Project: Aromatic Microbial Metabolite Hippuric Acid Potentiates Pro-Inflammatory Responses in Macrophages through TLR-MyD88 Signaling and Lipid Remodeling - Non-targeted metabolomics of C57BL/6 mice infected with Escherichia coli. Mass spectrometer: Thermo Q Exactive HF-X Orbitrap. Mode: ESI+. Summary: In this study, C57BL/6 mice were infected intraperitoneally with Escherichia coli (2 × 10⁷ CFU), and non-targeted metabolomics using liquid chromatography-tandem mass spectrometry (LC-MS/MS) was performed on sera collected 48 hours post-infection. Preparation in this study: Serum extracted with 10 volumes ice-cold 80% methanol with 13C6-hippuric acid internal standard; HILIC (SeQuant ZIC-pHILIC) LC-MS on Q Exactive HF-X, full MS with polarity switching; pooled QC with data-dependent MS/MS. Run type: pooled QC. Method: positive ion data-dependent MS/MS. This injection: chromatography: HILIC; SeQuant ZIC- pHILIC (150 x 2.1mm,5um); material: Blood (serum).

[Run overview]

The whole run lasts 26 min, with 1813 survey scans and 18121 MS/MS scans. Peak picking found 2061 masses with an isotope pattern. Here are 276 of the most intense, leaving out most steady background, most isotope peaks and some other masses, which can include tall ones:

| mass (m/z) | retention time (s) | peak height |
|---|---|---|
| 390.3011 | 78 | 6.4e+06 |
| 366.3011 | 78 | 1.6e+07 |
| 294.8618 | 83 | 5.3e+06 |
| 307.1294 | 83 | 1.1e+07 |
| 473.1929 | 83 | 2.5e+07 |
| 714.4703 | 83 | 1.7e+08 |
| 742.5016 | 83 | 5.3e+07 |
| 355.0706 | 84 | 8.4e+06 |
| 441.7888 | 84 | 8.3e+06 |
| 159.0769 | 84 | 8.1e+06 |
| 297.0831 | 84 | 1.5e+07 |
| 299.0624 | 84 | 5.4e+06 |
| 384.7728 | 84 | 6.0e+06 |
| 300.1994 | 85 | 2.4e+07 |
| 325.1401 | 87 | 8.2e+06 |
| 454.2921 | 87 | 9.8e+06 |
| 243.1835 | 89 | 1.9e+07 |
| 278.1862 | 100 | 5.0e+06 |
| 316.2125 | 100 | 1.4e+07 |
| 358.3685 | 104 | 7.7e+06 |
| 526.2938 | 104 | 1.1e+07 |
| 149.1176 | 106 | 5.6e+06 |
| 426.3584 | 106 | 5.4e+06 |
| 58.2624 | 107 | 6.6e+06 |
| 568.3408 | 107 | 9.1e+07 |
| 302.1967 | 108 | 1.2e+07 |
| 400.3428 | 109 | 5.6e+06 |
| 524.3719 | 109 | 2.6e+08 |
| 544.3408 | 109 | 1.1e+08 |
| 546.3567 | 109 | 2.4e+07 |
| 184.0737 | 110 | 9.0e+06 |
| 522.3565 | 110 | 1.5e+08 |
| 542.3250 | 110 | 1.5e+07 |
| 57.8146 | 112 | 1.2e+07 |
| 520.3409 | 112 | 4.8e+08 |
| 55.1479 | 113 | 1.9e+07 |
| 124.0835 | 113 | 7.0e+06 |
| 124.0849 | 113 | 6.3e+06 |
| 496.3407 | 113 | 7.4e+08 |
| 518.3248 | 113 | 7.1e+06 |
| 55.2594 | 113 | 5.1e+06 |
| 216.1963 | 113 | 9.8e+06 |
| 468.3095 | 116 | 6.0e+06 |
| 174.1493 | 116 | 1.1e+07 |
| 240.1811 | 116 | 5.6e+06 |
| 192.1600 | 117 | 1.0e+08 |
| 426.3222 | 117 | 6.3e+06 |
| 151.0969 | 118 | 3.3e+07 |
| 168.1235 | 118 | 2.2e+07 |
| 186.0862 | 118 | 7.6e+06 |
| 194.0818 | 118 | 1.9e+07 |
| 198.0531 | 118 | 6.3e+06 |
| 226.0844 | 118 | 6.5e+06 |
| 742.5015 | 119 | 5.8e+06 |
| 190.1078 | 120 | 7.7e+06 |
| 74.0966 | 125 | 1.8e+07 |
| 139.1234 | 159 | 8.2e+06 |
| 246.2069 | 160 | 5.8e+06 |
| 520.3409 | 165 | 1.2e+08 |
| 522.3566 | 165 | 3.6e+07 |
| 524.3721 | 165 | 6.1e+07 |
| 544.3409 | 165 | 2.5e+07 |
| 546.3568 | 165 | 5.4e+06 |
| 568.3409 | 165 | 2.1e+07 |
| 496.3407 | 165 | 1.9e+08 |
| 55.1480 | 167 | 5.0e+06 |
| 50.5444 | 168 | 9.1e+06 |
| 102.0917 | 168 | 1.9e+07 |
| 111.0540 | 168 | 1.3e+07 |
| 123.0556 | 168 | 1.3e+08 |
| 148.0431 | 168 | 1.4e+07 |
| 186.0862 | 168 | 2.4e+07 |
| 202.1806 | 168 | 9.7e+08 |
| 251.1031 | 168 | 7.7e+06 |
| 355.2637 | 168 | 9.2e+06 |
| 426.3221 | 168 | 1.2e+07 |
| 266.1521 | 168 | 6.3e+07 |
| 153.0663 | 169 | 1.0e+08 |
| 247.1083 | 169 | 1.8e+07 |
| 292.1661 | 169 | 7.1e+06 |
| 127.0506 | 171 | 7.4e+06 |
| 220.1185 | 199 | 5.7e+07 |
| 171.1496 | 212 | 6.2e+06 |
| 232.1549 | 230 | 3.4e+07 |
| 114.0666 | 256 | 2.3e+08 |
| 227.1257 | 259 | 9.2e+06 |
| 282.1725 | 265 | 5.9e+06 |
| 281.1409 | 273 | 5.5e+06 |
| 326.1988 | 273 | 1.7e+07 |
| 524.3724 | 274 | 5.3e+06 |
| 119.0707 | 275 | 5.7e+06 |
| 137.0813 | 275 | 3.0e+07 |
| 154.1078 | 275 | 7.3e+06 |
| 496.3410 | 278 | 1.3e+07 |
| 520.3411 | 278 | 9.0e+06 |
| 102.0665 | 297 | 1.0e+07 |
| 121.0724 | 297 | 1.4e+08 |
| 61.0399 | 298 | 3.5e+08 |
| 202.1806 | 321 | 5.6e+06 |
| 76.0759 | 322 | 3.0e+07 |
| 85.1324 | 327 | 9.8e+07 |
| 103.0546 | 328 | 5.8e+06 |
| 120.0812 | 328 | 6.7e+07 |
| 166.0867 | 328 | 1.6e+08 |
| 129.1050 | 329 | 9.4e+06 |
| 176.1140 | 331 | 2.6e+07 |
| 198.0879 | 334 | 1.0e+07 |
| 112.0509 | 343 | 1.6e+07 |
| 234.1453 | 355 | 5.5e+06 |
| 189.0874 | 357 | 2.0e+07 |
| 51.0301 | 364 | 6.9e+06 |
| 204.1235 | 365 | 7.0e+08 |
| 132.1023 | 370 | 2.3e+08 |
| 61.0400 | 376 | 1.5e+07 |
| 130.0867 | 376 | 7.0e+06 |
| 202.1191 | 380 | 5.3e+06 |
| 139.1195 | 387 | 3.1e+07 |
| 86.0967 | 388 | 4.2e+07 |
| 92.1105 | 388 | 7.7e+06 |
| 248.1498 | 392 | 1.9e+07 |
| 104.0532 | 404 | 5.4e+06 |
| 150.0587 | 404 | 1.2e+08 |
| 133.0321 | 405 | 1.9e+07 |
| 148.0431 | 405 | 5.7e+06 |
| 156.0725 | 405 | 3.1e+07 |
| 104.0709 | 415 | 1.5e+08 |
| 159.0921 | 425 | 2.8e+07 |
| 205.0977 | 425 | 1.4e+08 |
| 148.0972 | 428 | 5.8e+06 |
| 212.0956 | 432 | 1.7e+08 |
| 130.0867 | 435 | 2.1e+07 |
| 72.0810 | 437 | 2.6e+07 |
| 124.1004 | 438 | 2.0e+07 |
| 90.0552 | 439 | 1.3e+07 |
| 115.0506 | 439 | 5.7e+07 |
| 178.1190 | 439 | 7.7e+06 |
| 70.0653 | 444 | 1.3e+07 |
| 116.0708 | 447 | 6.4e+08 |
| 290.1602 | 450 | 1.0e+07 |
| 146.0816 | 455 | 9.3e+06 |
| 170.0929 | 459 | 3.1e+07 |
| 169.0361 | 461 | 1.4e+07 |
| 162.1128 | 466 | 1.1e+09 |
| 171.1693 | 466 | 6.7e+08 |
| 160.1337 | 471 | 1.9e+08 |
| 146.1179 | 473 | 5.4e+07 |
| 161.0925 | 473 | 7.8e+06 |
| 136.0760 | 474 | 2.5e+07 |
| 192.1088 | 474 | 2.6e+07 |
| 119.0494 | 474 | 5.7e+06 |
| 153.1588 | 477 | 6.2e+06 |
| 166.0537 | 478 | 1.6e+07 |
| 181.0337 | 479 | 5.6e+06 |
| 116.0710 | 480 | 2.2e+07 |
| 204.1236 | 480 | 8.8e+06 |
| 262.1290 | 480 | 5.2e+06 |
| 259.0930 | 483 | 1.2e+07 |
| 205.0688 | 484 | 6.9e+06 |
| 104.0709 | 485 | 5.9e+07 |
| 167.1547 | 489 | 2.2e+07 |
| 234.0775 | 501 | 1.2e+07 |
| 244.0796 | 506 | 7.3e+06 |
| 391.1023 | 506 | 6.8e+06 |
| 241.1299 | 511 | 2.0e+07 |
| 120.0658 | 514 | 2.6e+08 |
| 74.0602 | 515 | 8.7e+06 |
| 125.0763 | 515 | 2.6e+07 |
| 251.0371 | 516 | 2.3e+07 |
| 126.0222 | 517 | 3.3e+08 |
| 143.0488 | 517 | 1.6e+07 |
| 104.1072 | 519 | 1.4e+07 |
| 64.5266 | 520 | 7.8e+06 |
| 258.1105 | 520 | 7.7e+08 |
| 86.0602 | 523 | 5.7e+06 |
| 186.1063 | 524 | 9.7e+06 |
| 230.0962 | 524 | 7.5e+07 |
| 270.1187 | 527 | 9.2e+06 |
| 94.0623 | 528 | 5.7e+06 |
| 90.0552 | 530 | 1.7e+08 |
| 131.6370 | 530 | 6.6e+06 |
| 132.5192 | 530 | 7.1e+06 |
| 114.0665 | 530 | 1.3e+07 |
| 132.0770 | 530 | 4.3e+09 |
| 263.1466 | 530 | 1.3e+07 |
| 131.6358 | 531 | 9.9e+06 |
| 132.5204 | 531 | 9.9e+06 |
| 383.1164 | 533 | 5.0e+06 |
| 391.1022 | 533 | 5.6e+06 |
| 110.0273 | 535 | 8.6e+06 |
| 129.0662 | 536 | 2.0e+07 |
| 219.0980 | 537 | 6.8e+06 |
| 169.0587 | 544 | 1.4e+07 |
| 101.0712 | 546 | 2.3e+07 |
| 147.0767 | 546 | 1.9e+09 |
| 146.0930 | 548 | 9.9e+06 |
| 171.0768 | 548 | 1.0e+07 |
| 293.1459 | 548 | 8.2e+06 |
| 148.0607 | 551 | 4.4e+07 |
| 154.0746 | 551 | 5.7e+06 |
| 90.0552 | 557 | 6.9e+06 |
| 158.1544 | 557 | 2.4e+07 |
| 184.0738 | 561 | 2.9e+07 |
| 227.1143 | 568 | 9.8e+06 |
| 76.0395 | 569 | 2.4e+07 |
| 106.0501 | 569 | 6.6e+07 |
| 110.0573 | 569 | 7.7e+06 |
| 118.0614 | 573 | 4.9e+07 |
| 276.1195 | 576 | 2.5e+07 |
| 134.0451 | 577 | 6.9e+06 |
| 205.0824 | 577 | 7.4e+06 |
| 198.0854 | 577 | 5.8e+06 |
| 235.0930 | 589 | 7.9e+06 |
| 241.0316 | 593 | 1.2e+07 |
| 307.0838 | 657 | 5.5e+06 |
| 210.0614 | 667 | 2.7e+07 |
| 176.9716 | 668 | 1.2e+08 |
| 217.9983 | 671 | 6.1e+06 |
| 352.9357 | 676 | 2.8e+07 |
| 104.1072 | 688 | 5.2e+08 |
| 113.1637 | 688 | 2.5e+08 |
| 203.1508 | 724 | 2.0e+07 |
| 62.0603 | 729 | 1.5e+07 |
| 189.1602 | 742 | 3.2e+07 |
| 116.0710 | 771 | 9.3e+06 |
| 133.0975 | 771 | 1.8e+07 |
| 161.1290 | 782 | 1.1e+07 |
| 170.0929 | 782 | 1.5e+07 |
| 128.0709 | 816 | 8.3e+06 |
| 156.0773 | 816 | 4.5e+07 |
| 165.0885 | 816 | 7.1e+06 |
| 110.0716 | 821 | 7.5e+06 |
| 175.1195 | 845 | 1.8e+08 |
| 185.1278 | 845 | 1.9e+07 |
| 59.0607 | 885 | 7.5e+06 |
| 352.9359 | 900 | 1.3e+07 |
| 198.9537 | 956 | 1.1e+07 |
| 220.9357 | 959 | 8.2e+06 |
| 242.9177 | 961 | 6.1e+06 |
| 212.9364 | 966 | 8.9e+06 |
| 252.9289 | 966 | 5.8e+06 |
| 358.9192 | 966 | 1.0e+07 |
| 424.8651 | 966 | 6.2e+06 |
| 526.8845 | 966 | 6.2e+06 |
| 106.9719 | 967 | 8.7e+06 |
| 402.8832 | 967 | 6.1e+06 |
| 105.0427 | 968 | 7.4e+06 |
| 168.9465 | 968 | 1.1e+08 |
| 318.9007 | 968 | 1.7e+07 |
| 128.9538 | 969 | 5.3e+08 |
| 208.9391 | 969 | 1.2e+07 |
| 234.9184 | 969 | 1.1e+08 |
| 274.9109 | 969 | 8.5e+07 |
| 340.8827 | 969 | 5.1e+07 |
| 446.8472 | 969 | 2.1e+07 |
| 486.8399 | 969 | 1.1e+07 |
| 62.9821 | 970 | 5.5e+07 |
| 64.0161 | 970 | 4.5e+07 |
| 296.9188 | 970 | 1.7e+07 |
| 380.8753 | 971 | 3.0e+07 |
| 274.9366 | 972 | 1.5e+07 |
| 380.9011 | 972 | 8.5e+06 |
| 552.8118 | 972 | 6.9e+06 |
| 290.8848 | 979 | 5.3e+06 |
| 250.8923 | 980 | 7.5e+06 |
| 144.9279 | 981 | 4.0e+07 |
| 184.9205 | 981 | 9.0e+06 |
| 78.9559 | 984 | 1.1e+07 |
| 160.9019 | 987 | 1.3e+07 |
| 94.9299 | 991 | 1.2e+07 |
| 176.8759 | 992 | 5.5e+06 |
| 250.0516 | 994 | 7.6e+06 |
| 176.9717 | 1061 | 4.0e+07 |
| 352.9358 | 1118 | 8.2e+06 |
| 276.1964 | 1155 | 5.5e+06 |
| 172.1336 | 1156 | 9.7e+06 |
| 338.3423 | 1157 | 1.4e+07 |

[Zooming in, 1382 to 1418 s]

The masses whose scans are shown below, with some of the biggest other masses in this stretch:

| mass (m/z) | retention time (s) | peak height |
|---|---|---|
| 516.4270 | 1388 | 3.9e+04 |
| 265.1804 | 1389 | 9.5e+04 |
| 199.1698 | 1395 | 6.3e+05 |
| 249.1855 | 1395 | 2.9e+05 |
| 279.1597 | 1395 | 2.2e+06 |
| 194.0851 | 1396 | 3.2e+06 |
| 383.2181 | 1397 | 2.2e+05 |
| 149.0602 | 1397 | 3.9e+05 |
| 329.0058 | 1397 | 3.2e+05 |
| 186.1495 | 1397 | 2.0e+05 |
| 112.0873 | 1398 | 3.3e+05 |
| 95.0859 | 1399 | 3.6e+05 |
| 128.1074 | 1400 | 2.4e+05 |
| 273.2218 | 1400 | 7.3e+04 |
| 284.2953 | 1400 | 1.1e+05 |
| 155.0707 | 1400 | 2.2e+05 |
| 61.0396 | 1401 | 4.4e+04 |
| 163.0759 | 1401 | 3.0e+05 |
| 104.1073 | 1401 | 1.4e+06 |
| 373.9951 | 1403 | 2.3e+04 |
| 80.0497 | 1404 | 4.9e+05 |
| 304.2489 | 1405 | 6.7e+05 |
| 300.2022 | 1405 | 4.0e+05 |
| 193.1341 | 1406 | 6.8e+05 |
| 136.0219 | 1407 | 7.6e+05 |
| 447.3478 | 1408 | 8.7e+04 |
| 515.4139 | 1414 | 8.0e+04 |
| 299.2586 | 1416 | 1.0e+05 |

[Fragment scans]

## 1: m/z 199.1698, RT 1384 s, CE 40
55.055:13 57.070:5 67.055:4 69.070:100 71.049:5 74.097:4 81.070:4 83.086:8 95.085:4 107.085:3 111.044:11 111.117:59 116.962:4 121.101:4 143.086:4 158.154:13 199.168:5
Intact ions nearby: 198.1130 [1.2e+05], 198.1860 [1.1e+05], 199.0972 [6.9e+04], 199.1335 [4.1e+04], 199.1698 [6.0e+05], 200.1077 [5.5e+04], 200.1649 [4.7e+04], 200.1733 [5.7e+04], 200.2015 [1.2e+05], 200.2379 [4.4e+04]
Composition C12H23O2+; not identified further. (p = 1.00).
Peaks:
- 55.055 C4H7+
- 57.070 C4H9+
- 67.055 C5H7+
- 69.070 C5H9+
- 71.049 C4H7O+
- 83.086 C6H11+
- 95.085 C7H11+
- 111.117 C8H15+ (C4H8O2 lost)
- 121.101 C9H13+
- 199.168 precursor

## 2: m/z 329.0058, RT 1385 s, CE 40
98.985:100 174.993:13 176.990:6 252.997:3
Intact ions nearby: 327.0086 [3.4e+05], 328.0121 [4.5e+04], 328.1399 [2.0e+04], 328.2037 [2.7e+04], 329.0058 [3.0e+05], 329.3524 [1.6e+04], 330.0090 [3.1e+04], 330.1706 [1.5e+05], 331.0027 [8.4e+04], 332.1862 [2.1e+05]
Tentative composition C9H19Cl3O4P+. The selected precursor is its M+2 isotope peak. (p = 0.83)

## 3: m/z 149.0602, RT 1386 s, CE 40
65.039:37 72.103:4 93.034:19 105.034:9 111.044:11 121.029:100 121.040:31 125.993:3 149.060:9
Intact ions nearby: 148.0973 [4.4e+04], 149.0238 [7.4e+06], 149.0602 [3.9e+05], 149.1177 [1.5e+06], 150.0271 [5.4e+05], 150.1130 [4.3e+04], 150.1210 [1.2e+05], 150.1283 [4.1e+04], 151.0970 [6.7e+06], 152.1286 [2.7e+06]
Composition C9H9O2+; not identified further. (p = 1.00).
Chance of each structure for C9H10O3 [M+H-H2O]+:
- Ethyl salicylate, CCOC(=O)c1ccccc1O: 11%
- 2-Ethoxybenzoic acid, CCOc1ccccc1C(=O)O: 3%
- not listed: 86%
Peaks:
- 65.039 C5H5+ (C4H4O2 lost)
- 93.034 C6H5O+ (C3H4O lost)
- 105.034 C7H5O+ (C2H4O lost)
- 111.044 C6H7O2+ (C3H2 lost)
- 121.029 C7H5O2+ (C2H4 lost)
- 149.060 precursor

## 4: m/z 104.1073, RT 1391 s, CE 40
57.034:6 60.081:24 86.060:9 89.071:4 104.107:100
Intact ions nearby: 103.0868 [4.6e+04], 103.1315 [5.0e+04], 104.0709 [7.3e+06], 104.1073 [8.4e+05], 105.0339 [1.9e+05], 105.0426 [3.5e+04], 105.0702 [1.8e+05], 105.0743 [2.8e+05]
Composition C5H14NO+; not identified further. (p = 1.00).
Peaks:
- 57.034 C3H5O+
- 60.081 C3H10N+ (C2H4O lost)
- 104.107 precursor

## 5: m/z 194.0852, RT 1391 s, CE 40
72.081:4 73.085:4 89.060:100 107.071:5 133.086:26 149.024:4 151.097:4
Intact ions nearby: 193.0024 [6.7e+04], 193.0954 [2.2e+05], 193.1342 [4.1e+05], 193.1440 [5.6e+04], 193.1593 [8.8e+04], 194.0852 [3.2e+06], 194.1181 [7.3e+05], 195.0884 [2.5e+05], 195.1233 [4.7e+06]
Composition C7H16NO3S+; not identified further. (p = 0.90).
Peaks:
- 72.081 C4H10N+
- 89.060 C4H9O2+
- 107.071 C4H11O3+ (C3H5NS lost)
- 133.086 C6H13O3+ (CH3NS lost)

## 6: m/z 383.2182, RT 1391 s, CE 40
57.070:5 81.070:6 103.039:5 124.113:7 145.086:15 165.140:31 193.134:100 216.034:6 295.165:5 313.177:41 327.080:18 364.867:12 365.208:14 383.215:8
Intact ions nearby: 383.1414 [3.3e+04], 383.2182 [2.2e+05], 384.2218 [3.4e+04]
C19H31N2O6+ fits the precursor's mass; [M+H]+ of C19H30N2O6. Structure not assigned.
Peaks:
- 57.070 C4H9+
- 81.070 C6H9+
- 103.039 C4H7O3+
- 124.113 C8H14N+
- 145.086 C7H13O3+
- 165.140 C10H17N2+
- 193.134 C11H17N2O+
- 295.165 C15H23N2O4+ (C4H8O2 lost)
- 313.177 C15H25N2O5+ (C4H6O lost)
- 365.208 C19H29N2O5+ (H2O lost)
- 383.215 precursor

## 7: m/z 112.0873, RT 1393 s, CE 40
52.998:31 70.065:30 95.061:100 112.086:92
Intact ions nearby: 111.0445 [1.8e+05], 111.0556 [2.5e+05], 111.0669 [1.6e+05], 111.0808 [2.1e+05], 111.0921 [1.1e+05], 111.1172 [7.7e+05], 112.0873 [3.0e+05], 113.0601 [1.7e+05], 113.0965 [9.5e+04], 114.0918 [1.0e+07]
Composition C5H10N3+; not identified further. May be an in-source fragment. (p = 1.00).
Peaks:
- 70.065 C4H8N+ (CH2N2 lost)
- 95.061 C5H7N2+ (NH3 lost)
- 112.086 precursor

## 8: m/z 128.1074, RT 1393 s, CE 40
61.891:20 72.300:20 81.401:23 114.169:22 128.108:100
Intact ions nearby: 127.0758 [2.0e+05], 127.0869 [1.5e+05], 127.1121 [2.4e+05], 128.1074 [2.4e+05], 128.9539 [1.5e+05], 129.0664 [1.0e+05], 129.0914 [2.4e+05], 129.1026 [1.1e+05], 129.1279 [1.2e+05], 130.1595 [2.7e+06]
Tentative composition C7H14NO+. May be an in-source fragment.

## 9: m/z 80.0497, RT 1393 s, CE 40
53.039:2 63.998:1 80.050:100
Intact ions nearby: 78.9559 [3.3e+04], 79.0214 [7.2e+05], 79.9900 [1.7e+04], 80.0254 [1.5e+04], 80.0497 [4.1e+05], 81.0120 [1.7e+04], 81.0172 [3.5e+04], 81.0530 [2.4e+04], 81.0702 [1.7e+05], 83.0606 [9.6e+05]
Composition C5H6N+; not identified further. (p = 0.99).
Peaks:
- 53.039 C4H5+ (HCN lost)
- 80.050 precursor

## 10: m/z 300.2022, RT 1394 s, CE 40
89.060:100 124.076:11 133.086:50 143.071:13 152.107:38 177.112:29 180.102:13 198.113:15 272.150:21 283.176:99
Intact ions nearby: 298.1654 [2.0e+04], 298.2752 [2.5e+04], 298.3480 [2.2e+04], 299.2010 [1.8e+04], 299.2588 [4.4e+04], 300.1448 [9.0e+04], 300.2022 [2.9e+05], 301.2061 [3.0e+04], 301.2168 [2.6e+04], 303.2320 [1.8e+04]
Composition C12H30NO7+; not identified further. (p = 0.99). Class: Organooxygen compounds.
Peaks:
- 89.060 C4H9O2+
- 133.086 C6H13O3+
- 143.071 C7H11O3+
- 152.107 C9H14NO+
- 198.113 C10H16NO3+
- 283.176 C12H27O7+ (NH3 lost)

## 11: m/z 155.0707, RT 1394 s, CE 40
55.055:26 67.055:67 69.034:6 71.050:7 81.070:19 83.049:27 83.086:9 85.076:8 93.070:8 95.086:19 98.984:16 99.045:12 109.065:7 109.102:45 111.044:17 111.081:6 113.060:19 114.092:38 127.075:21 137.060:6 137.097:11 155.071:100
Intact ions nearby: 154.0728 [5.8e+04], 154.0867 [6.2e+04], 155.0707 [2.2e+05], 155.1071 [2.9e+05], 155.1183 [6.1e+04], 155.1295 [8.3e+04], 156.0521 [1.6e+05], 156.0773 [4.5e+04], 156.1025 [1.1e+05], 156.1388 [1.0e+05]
Composition C8H11O3+; not identified further. (p = 0.99).
Peaks:
- 55.055 C4H7+
- 67.055 C5H7+ (C3H4O3 lost)
- 69.034 C4H5O+ (C4H6O2 lost)
- 71.050 C4H7O+ (C4H4O2 lost)
- 81.070 C6H9+ (C2H2O3 lost)
- 83.049 C5H7O+ (C3H4O2 lost)
- 83.086 C6H11+ (C2O3 lost)
- 93.070 C7H9+ (CH2O3 lost)
- 99.045 C5H7O2+ (C3H4O lost)
- 109.065 C7H9O+ (CH2O2 lost)
- 111.044 C6H7O2+ (C2H4O lost)
- 111.081 C7H11O+ (CO2 lost)
- 113.060 C6H9O2+ (C2H2O lost)
- 127.075 C7H11O2+ (CO lost)
- 137.060 C8H9O2+ (H2O lost)
- 155.071 precursor

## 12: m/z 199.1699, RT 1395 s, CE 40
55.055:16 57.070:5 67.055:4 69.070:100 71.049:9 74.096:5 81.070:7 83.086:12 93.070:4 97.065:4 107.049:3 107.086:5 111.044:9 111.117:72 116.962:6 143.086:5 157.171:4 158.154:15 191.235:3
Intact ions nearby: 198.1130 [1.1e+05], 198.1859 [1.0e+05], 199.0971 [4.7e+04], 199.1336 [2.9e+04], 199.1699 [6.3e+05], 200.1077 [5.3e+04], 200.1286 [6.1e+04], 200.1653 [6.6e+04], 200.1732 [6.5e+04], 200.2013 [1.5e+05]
Composition C12H23O2+; not identified further. (p = 1.00).
Peaks:
- 55.055 C4H7+
- 57.070 C4H9+
- 67.055 C5H7+
- 69.070 C5H9+
- 71.049 C4H7O+
- 81.070 C6H9+
- 83.086 C6H11+
- 97.065 C6H9O+
- 107.086 C8H11+
- 111.117 C8H15+ (C4H8O2 lost)

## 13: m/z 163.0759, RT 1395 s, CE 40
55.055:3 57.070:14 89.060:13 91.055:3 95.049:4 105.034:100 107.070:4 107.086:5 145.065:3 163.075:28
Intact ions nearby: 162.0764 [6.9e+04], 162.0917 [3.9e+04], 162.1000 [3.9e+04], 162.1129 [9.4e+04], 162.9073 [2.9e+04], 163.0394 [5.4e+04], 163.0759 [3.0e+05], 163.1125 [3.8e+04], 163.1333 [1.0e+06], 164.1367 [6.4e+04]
Composition C10H11O2+; not identified further. (p = 1.00).
Chance of each structure for C10H10O2 [M+H]+:
- Benzoylacetone, CC(=O)CC(=O)c1ccccc1: 48%
- Allyl benzoate, C=CCOC(=O)c1ccccc1: 10%
- not listed: 42%
Peaks:
- 105.034 C7H5O+ (C3H6O lost)
- 107.086 C8H11+ (C2O2 lost)
- 163.075 precursor

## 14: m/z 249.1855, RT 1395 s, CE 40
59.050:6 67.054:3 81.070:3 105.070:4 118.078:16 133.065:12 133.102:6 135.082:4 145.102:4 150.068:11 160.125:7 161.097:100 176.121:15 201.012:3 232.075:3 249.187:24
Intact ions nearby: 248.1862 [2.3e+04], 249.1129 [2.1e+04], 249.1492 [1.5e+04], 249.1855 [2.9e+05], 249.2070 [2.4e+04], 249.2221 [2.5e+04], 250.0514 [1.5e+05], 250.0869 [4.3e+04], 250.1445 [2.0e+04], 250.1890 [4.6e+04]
Composition C16H25O2+; not identified further. (p = 0.98).
Peaks:
- 59.050 C3H7O+
- 118.078 C9H10+•
- 133.065 C9H9O+
- 133.102 C10H13+
- 150.068 C9H10O2+•
- 161.097 C11H13O+ (C5H12O lost)
- 249.187 precursor

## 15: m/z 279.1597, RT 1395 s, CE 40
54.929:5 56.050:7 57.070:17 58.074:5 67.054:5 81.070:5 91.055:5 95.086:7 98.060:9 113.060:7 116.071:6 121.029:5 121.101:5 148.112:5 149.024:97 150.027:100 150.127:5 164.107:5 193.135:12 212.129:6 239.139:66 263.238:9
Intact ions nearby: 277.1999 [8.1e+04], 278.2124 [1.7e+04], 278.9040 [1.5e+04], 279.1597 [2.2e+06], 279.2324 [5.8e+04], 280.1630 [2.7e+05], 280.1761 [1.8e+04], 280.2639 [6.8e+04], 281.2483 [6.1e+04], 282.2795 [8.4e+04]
Composition C16H23O4+; not identified further. Much of the strong signal is not assigned to this ion.

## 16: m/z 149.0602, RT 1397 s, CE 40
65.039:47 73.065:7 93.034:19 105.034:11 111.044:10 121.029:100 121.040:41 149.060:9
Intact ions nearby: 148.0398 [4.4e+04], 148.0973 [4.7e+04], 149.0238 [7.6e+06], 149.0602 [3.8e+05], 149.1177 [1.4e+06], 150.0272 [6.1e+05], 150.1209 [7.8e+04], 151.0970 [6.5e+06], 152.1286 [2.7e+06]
Composition C9H9O2+; not identified further. (p = 1.00).
Chance of each structure for C9H10O3 [M+H-H2O]+:
- Ethyl salicylate, CCOC(=O)c1ccccc1O: 23%
- 2-Ethoxybenzoic acid, CCOc1ccccc1C(=O)O: 3%
- not listed: 74%
Peaks:
- 65.039 C5H5+ (C4H4O2 lost)
- 93.034 C6H5O+ (C3H4O lost)
- 105.034 C7H5O+ (C2H4O lost)
- 111.044 C6H7O2+ (C3H2 lost)
- 121.029 C7H5O2+ (C2H4 lost)
- 149.060 precursor

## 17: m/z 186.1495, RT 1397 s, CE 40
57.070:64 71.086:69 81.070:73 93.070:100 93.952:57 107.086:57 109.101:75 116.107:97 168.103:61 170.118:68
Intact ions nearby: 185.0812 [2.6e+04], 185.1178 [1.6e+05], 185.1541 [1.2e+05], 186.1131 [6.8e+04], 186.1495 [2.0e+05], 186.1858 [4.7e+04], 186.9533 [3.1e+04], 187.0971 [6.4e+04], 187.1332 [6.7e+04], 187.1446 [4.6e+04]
Composition C10H20NO2+; not identified further. (p = 0.98).
Peaks:
- 57.070 C4H9+
- 71.086 C5H11+
- 81.070 C6H9+
- 93.070 C7H9+
- 107.086 C8H11+
- 109.101 C8H13+ (C2H7NO2 lost)
- 170.118 C9H16NO2+ (CH4 lost)

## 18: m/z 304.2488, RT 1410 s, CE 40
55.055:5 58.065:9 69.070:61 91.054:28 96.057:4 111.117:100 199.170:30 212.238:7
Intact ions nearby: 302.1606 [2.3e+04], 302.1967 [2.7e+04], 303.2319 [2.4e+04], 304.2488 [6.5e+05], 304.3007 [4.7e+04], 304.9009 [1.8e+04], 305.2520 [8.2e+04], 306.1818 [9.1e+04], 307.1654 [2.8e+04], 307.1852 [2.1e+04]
Composition C16H34NO4+; not identified further. (p = 0.99). Class: Carboxylic acids and derivatives.
Peaks:
- 55.055 C4H7+
- 69.070 C5H9+
- 91.054 C7H7+
- 111.117 C8H15+
- 199.170 C12H23O2+
- 212.238 C14H30N+ (C2H4O4 lost)

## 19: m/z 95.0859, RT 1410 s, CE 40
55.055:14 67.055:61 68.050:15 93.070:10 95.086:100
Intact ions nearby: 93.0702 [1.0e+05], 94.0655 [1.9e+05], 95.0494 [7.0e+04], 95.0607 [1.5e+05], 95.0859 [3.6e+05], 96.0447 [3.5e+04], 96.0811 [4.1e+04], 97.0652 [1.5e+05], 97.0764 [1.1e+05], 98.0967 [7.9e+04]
Composition C7H11+; not identified further. (p = 0.99).
Peaks:
- 55.055 C4H7+ (C3H4 lost)
- 67.055 C5H7+ (C2H4 lost)
- 95.086 precursor

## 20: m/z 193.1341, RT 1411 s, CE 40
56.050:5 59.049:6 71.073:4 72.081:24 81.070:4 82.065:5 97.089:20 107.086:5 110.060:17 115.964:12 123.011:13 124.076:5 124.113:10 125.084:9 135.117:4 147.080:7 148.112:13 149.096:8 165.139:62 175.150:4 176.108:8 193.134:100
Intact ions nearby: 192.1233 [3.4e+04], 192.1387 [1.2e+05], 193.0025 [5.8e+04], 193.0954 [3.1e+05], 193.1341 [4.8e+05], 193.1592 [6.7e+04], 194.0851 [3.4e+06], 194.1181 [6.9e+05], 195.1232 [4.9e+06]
Composition C11H17N2O+; not identified further. (p = 0.94).
Peaks:
- 56.050 C3H6N+
- 59.049 C3H7O+
- 72.081 C4H10N+
- 81.070 C6H9+
- 82.065 C5H8N+
- 107.086 C8H11+ (C3H6N2O lost)
- 110.060 C6H8NO+ (C5H9N lost)
- 124.076 C7H10NO+ (C4H7N lost)
- 124.113 C8H14N+ (C3H3NO lost)
- 135.117 C10H15+ (CH2N2O lost)
- 147.080 C10H11O+ (CH6N2 lost)
- 148.112 C10H14N+ (CH3NO lost)
- 149.096 C10H13O+ (CH4N2 lost)
- 165.139 C10H17N2+ (CO lost)
- 176.108 C11H14NO+ (NH3 lost)
- 193.134 precursor

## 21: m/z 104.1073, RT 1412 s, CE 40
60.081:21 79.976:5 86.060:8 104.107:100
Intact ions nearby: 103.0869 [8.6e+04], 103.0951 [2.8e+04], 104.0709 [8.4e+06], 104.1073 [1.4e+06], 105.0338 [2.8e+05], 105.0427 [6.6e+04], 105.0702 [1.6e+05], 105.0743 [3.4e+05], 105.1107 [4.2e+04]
Composition C5H14NO+; not identified further. (p = 0.97). Class: Organonitrogen compounds.
Peaks:
- 60.081 C3H10N+ (C2H4O lost)
- 104.107 precursor

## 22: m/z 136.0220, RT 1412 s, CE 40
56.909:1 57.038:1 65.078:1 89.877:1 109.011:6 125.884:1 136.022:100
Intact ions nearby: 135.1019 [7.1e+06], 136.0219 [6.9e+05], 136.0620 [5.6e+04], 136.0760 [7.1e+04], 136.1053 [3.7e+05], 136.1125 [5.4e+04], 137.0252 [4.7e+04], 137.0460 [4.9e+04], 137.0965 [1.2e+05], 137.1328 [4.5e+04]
Composition C7H6NS+; not identified further. (p = 0.97).
Peaks:
- 109.011 C6H5S+ (HCN lost)
- 136.022 precursor

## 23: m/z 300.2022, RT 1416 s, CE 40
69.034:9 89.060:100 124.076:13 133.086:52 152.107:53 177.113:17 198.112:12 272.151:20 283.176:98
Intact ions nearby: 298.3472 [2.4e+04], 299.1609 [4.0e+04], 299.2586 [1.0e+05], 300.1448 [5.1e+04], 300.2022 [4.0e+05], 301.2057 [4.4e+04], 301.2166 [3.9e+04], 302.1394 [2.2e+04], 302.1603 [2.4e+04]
Composition C12H30NO7+; not identified further. (p = 0.99). Class: Organooxygen compounds.
Peaks:
- 69.034 C4H5O+
- 89.060 C4H9O2+
- 133.086 C6H13O3+
- 152.107 C9H14NO+
- 198.112 C10H16NO3+
- 283.176 C12H27O7+ (NH3 lost)

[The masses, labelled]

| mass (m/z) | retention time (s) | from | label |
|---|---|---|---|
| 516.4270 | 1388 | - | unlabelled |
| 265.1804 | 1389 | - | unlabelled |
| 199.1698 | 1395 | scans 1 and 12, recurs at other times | C12H23O2+ (perhaps background, or a peak's tail) |
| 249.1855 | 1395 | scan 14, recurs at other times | C16H25O2+ (perhaps background, or a peak's tail) |
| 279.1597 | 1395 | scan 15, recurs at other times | probably C16H23O4+ (the spectrum may be mixed) (perhaps background, or a peak's tail) |
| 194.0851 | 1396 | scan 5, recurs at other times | C7H16NO3S+ (perhaps background, or a peak's tail) |
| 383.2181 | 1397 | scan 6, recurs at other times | probably C19H30N2O6 [M+H]+ (perhaps background, or a peak's tail) |
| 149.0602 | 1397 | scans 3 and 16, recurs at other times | C9H9O2+ (perhaps background, or a peak's tail) |
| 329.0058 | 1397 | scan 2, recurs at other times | perhaps an isotope peak of C9H19Cl3O4P+ (perhaps background, or a peak's tail) |
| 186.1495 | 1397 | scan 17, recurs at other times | C10H20NO2+ (perhaps background, or a peak's tail) |
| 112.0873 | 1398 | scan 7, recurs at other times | C5H10N3+ (perhaps background, or a peak's tail) |
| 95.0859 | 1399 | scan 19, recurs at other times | C7H11+ (perhaps background, or a peak's tail) |
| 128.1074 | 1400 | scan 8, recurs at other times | tentatively C7H14NO+ (perhaps background, or a peak's tail) |
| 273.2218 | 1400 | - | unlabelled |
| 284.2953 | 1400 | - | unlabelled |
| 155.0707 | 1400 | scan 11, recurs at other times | C8H11O3+ (perhaps background, or a peak's tail) |
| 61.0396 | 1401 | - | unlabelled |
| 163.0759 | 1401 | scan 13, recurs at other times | C10H11O2+ (perhaps background, or a peak's tail) |
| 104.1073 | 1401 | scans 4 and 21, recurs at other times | C5H14NO+ (perhaps background, or a peak's tail) |
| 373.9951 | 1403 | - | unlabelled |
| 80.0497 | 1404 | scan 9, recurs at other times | C5H6N+ (perhaps background, or a peak's tail) |
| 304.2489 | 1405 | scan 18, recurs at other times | C16H34NO4+ (perhaps background, or a peak's tail) |
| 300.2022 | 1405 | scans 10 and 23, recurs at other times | C12H30NO7+ (perhaps background, or a peak's tail) |
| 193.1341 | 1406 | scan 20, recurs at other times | C11H17N2O+ (perhaps background, or a peak's tail) |
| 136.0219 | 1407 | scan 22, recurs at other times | C7H6NS+ (perhaps background, or a peak's tail) |
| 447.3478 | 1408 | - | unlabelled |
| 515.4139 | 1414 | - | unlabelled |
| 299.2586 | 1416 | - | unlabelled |